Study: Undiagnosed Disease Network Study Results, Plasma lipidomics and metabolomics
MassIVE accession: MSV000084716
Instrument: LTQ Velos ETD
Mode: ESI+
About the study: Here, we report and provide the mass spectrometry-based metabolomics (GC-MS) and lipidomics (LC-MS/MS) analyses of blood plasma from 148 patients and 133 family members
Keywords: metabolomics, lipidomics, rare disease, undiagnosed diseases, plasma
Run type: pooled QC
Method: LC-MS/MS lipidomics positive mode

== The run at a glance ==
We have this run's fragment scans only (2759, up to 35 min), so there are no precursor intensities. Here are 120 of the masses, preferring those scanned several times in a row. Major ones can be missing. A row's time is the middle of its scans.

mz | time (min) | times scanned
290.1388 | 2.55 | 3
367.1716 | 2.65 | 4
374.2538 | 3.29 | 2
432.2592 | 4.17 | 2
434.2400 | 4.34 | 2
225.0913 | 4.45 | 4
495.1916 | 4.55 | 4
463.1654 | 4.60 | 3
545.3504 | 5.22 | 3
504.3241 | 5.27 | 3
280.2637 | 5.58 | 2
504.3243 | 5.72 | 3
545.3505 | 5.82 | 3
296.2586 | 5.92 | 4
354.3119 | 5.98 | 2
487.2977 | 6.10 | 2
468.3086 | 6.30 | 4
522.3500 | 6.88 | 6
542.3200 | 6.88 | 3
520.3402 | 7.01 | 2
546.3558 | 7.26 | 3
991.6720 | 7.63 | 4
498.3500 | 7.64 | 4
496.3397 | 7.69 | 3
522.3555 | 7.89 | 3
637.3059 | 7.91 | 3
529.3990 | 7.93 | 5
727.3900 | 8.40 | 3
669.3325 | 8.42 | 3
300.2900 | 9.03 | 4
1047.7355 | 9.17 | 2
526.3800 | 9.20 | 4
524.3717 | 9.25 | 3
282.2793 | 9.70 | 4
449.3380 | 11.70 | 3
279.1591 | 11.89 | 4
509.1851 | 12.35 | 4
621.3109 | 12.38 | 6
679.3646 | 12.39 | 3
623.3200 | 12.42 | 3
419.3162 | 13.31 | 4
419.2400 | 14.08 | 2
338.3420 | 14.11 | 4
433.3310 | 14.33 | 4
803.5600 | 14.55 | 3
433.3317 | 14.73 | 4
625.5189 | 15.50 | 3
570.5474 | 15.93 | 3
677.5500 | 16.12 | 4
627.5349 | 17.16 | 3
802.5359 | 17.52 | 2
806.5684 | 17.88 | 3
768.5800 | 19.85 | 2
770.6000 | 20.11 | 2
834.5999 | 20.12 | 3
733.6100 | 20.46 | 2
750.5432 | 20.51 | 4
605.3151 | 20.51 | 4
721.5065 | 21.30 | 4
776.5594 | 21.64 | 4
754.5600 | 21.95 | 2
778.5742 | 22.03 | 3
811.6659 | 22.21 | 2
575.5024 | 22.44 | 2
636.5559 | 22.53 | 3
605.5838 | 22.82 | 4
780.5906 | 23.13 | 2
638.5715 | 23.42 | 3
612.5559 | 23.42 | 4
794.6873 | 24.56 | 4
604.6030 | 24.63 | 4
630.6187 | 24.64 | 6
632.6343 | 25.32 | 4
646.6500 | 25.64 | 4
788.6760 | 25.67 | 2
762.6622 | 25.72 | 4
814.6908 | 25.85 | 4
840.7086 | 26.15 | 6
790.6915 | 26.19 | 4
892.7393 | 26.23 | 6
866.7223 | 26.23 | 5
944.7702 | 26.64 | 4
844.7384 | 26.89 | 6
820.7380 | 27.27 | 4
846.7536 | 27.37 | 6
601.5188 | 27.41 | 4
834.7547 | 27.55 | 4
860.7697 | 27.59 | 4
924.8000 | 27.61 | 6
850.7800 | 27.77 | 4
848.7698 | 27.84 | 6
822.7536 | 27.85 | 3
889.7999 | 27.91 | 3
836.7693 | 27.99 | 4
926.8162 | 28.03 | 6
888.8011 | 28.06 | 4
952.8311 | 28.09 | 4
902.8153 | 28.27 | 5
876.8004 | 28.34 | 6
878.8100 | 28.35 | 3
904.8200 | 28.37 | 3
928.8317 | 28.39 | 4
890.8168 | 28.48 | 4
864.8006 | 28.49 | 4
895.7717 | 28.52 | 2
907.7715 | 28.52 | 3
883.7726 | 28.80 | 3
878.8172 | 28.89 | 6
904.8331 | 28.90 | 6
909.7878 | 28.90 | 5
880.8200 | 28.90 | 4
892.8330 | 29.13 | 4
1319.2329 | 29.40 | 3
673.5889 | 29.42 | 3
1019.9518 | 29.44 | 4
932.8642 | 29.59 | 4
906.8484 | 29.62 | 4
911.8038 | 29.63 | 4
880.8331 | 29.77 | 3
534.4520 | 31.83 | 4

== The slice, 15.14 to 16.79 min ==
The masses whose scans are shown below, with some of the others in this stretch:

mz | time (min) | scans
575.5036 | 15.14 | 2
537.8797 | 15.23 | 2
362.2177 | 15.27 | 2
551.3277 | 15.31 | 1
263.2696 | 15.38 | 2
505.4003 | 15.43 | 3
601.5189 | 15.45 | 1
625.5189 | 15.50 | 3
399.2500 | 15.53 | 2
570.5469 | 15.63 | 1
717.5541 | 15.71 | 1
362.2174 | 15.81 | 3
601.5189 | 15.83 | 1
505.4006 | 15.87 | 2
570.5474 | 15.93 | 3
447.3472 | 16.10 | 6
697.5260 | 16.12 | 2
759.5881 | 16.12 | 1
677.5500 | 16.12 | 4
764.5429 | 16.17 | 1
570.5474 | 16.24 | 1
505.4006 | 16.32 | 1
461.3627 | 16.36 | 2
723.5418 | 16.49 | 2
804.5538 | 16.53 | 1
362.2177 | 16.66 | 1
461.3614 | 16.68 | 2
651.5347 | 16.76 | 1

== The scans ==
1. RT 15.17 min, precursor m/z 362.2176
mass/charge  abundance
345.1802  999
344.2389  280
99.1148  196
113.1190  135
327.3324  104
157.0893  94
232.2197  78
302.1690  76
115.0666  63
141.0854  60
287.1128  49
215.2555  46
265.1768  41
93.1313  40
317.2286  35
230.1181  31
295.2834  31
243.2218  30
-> Composition C17H32NO7+; not identified further. This scan alone may not settle the call.

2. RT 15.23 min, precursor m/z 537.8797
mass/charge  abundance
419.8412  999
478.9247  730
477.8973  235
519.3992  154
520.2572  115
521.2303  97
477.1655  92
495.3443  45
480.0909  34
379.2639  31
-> Reads as inorganic or metal-containing ion. This scan alone may not settle the call.

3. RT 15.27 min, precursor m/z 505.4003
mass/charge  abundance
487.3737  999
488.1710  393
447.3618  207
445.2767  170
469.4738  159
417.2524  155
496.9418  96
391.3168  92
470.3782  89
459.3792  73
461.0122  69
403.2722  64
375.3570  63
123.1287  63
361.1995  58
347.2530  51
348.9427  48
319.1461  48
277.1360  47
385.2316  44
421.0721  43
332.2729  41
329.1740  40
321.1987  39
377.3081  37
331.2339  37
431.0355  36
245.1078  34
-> Ion formula probably C30H53N2O4+. This scan alone may not settle the call.

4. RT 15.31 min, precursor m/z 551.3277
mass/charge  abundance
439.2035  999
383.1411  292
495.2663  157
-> [M+H]+ of C34H47O4P; best candidate, uncertain: bis(2,4-ditert-butylphenyl) phenyl phosphate, CC(C)(C)c1ccc(OP(=O)(Oc2ccccc2)Oc2ccc(C(C)(C)C)cc2C(C)(C)C)c(C(C)(C)C)c1. Likely class: Organic phosphoric acids and derivatives.
Peak formulas, by exact mass:
- m/z 383.1411 C22H24O4P+
- m/z 439.2035 C26H32O4P+
- m/z 495.2663 C30H40O4P+
Ranked candidates for C34H47O4P [M+H]+:
- bis(2,4-ditert-butylphenyl) phenyl phosphate, CC(C)(C)c1ccc(OP(=O)(Oc2ccccc2)Oc2ccc(C(C)(C)C)cc2C(C)(C)C)c(C(C)(C)C)c1 (0.55)
- not listed (0.45)

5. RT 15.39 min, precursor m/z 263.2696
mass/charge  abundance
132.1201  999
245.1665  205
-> Ion formula probably C14H35N2O2+. This scan alone may not settle the call. Much of the strong signal is not assigned to this ion.

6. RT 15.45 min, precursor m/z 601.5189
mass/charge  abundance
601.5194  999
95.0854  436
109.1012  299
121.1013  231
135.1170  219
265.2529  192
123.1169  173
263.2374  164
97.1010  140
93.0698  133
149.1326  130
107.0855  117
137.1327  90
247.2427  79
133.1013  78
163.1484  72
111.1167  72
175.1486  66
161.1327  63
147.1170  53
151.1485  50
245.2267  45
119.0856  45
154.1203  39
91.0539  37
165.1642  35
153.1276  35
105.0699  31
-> Ion C39H69O4+, likely [M+H-H2O]+ of C39H70O5; structure open.
Peak formulas, by exact mass:
- m/z 91.0539 C7H7+
- m/z 93.0698 C7H9+
- m/z 95.0854 C7H11+
- m/z 97.1010 C7H13+
- m/z 105.0699 C8H9+
- m/z 107.0855 C8H11+
- m/z 109.1012 C8H13+
- m/z 111.1167 C8H15+
- m/z 119.0856 C9H11+
- m/z 121.1013 C9H13+
- m/z 123.1169 C9H15+
- m/z 133.1013 C10H13+
- m/z 135.1170 C10H15+
- m/z 137.1327 C10H17+
- m/z 147.1170 C11H15+
- m/z 149.1326 C11H17+
- m/z 151.1485 C11H19+
- m/z 153.1276 C10H17O+
- m/z 161.1327 C12H17+
- m/z 163.1484 C12H19+
- m/z 165.1642 C12H21+
- m/z 175.1486 C13H19+
- m/z 245.2267 C18H29+
- m/z 247.2427 C18H31+
- m/z 263.2374 C18H31O+
- m/z 265.2529 C18H33O+
- m/z 601.5194 C39H69O4+ (precursor)

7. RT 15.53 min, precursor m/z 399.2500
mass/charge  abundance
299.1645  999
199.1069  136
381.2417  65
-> Composition C18H40O7P+; not identified further. This scan alone may not settle the call.

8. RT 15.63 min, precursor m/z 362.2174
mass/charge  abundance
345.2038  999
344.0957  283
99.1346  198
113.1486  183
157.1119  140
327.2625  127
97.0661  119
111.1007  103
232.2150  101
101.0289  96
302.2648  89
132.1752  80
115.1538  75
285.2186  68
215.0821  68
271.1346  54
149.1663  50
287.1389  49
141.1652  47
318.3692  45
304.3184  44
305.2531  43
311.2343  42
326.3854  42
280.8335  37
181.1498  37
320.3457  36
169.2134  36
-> Composition C17H32NO7+; not identified further. This scan alone may not settle the call.

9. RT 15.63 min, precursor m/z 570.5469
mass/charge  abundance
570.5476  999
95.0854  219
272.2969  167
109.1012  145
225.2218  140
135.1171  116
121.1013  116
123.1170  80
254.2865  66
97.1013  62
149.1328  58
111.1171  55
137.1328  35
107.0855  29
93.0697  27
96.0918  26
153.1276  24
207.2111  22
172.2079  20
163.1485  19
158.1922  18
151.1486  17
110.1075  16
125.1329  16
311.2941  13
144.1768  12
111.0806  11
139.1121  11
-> By mass alone: 163.1485 C12H19+, 153.1276 C10H17O+, 151.1486 C11H19+, 149.1328 C11H17+, 137.1328 C10H17+, 135.1171 C10H15+, 125.1329 C9H17+, 123.1170 C9H15+, 121.1013 C9H13+, 111.1171 C8H15+, 109.1012 C8H13+, 107.0855 C8H11+, 97.1013 C7H13+, 95.0854 C7H11+, 93.0697 C7H9+.

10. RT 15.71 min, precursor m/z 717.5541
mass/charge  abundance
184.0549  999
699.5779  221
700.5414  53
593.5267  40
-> Ion formula probably C39H78N2O7P+. This scan alone may not settle the call. Much of the strong signal is not assigned to this ion.

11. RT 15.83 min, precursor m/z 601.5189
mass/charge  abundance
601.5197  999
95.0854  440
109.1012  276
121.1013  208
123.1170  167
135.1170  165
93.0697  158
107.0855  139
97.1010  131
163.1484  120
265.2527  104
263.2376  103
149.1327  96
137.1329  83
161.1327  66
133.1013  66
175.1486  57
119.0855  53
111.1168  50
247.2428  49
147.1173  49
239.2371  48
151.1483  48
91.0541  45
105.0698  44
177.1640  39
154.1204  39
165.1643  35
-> Ion C39H69O4+, likely [M+H-H2O]+ of C39H70O5; structure open.
Peak formulas, by exact mass:
- m/z 91.0541 C7H7+
- m/z 93.0697 C7H9+
- m/z 95.0854 C7H11+
- m/z 97.1010 C7H13+
- m/z 105.0698 C8H9+
- m/z 107.0855 C8H11+
- m/z 109.1012 C8H13+
- m/z 111.1168 C8H15+
- m/z 119.0855 C9H11+
- m/z 121.1013 C9H13+
- m/z 123.1170 C9H15+
- m/z 133.1013 C10H13+
- m/z 135.1170 C10H15+
- m/z 137.1329 C10H17+
- m/z 147.1173 C11H15+
- m/z 149.1327 C11H17+
- m/z 151.1483 C11H19+
- m/z 161.1327 C12H17+
- m/z 163.1484 C12H19+
- m/z 165.1643 C12H21+
- m/z 175.1486 C13H19+
- m/z 177.1640 C13H21+
- m/z 239.2371 C16H31O+
- m/z 247.2428 C18H31+
- m/z 263.2376 C18H31O+
- m/z 265.2527 C18H33O+
- m/z 601.5197 C39H69O4+ (precursor)

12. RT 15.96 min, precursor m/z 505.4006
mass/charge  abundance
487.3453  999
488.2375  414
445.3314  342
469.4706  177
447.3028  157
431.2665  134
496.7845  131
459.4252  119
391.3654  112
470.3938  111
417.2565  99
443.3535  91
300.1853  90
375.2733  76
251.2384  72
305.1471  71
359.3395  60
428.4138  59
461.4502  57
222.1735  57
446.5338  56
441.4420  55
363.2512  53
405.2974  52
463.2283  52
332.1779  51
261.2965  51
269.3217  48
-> Ion formula probably C30H53N2O4+. This scan alone may not settle the call.

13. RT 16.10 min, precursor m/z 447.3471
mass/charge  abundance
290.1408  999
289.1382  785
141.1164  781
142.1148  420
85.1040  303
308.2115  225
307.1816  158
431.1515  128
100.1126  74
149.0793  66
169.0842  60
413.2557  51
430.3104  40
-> Ion formula probably C28H47O4+. This scan alone may not settle the call. Much of the strong signal is not assigned to this ion.

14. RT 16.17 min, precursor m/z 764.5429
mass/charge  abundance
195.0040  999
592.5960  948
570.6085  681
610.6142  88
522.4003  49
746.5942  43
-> Ion formula probably C40H79NO10P+. This scan alone may not settle the call.

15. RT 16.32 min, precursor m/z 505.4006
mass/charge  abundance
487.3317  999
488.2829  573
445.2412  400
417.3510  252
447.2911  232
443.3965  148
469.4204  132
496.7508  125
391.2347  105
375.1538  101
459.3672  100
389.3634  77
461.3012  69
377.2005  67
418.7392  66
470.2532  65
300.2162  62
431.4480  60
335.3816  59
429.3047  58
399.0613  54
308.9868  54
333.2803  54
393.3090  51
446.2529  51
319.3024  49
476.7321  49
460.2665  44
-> Ion formula probably C30H53N2O4+. This scan alone may not settle the call.

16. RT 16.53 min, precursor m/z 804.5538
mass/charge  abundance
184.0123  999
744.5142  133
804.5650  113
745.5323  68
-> Ion formula probably C46H79NO8P+. This scan alone may not settle the call.

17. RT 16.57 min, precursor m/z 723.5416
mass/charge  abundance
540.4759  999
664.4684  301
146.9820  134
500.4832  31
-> Tentatively the lipid SM 34:2;O2 (C39H77N2O6P, [M+Na]+).
Peak formulas, by exact mass:
- m/z 146.9820 C2H5NaO4P+
- m/z 664.4684 C36H68NNaO6P+

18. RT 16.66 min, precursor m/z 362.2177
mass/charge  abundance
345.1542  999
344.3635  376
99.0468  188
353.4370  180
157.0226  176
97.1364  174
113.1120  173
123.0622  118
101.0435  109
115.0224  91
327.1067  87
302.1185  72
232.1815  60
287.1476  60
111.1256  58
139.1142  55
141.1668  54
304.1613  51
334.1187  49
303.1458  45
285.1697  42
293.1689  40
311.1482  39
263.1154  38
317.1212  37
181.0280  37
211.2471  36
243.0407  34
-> Composition C17H32NO7+; not identified further. This scan alone may not settle the call.

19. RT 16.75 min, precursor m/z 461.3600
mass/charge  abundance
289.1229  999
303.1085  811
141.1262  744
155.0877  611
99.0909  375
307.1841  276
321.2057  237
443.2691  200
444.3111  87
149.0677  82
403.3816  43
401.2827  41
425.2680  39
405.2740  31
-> Ion formula probably C29H49O4+. This scan alone may not settle the call. Much of the strong signal is not assigned to this ion.

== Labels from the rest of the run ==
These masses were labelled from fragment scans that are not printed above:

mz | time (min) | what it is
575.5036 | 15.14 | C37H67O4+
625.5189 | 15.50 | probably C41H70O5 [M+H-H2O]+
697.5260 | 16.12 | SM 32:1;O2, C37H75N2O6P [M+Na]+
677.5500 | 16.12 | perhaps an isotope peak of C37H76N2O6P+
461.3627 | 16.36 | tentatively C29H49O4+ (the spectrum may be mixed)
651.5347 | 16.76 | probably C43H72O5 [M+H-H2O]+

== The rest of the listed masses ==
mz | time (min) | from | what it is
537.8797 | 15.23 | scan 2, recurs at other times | probably an inorganic or metal-containing ion (perhaps background, or a peak's tail)
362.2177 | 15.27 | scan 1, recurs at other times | probably C17H32NO7+ (perhaps background, or a peak's tail)
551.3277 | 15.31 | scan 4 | tentatively bis(2,4-ditert-butylphenyl) phenyl phosphate, C34H47O4P [M+H]+, usually a lab contaminant
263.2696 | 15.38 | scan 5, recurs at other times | tentatively C14H35N2O2+ (the spectrum may be mixed) (perhaps background, or a peak's tail)
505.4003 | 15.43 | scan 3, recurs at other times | tentatively C30H53N2O4+ (perhaps background, or a peak's tail)
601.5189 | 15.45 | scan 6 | probably C39H70O5 [M+H-H2O]+
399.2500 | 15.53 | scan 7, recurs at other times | probably C18H40O7P+ (perhaps background, or a peak's tail)
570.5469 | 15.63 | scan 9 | unknown
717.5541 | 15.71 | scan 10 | tentatively C39H78N2O7P+ (the spectrum may be mixed)
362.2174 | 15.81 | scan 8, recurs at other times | probably C17H32NO7+ (perhaps background, or a peak's tail)
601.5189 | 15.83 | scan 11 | probably C39H70O5 [M+H-H2O]+
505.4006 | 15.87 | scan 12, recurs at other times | tentatively C30H53N2O4+ (perhaps background, or a peak's tail)
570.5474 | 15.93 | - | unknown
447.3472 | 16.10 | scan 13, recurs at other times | tentatively C28H47O4+ (the spectrum may be mixed) (perhaps background, or a peak's tail)
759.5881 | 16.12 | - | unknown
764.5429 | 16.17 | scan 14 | tentatively C40H79NO10P+
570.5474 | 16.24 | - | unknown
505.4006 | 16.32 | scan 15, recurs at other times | tentatively C30H53N2O4+ (perhaps background, or a peak's tail)
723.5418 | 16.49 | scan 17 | tentatively SM 34:2;O2, C39H77N2O6P [M+Na]+
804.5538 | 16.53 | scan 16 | tentatively C46H79NO8P+
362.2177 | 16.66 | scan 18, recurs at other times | probably C17H32NO7+ (perhaps background, or a peak's tail)
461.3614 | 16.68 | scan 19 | tentatively C29H49O4+ (the spectrum may be mixed)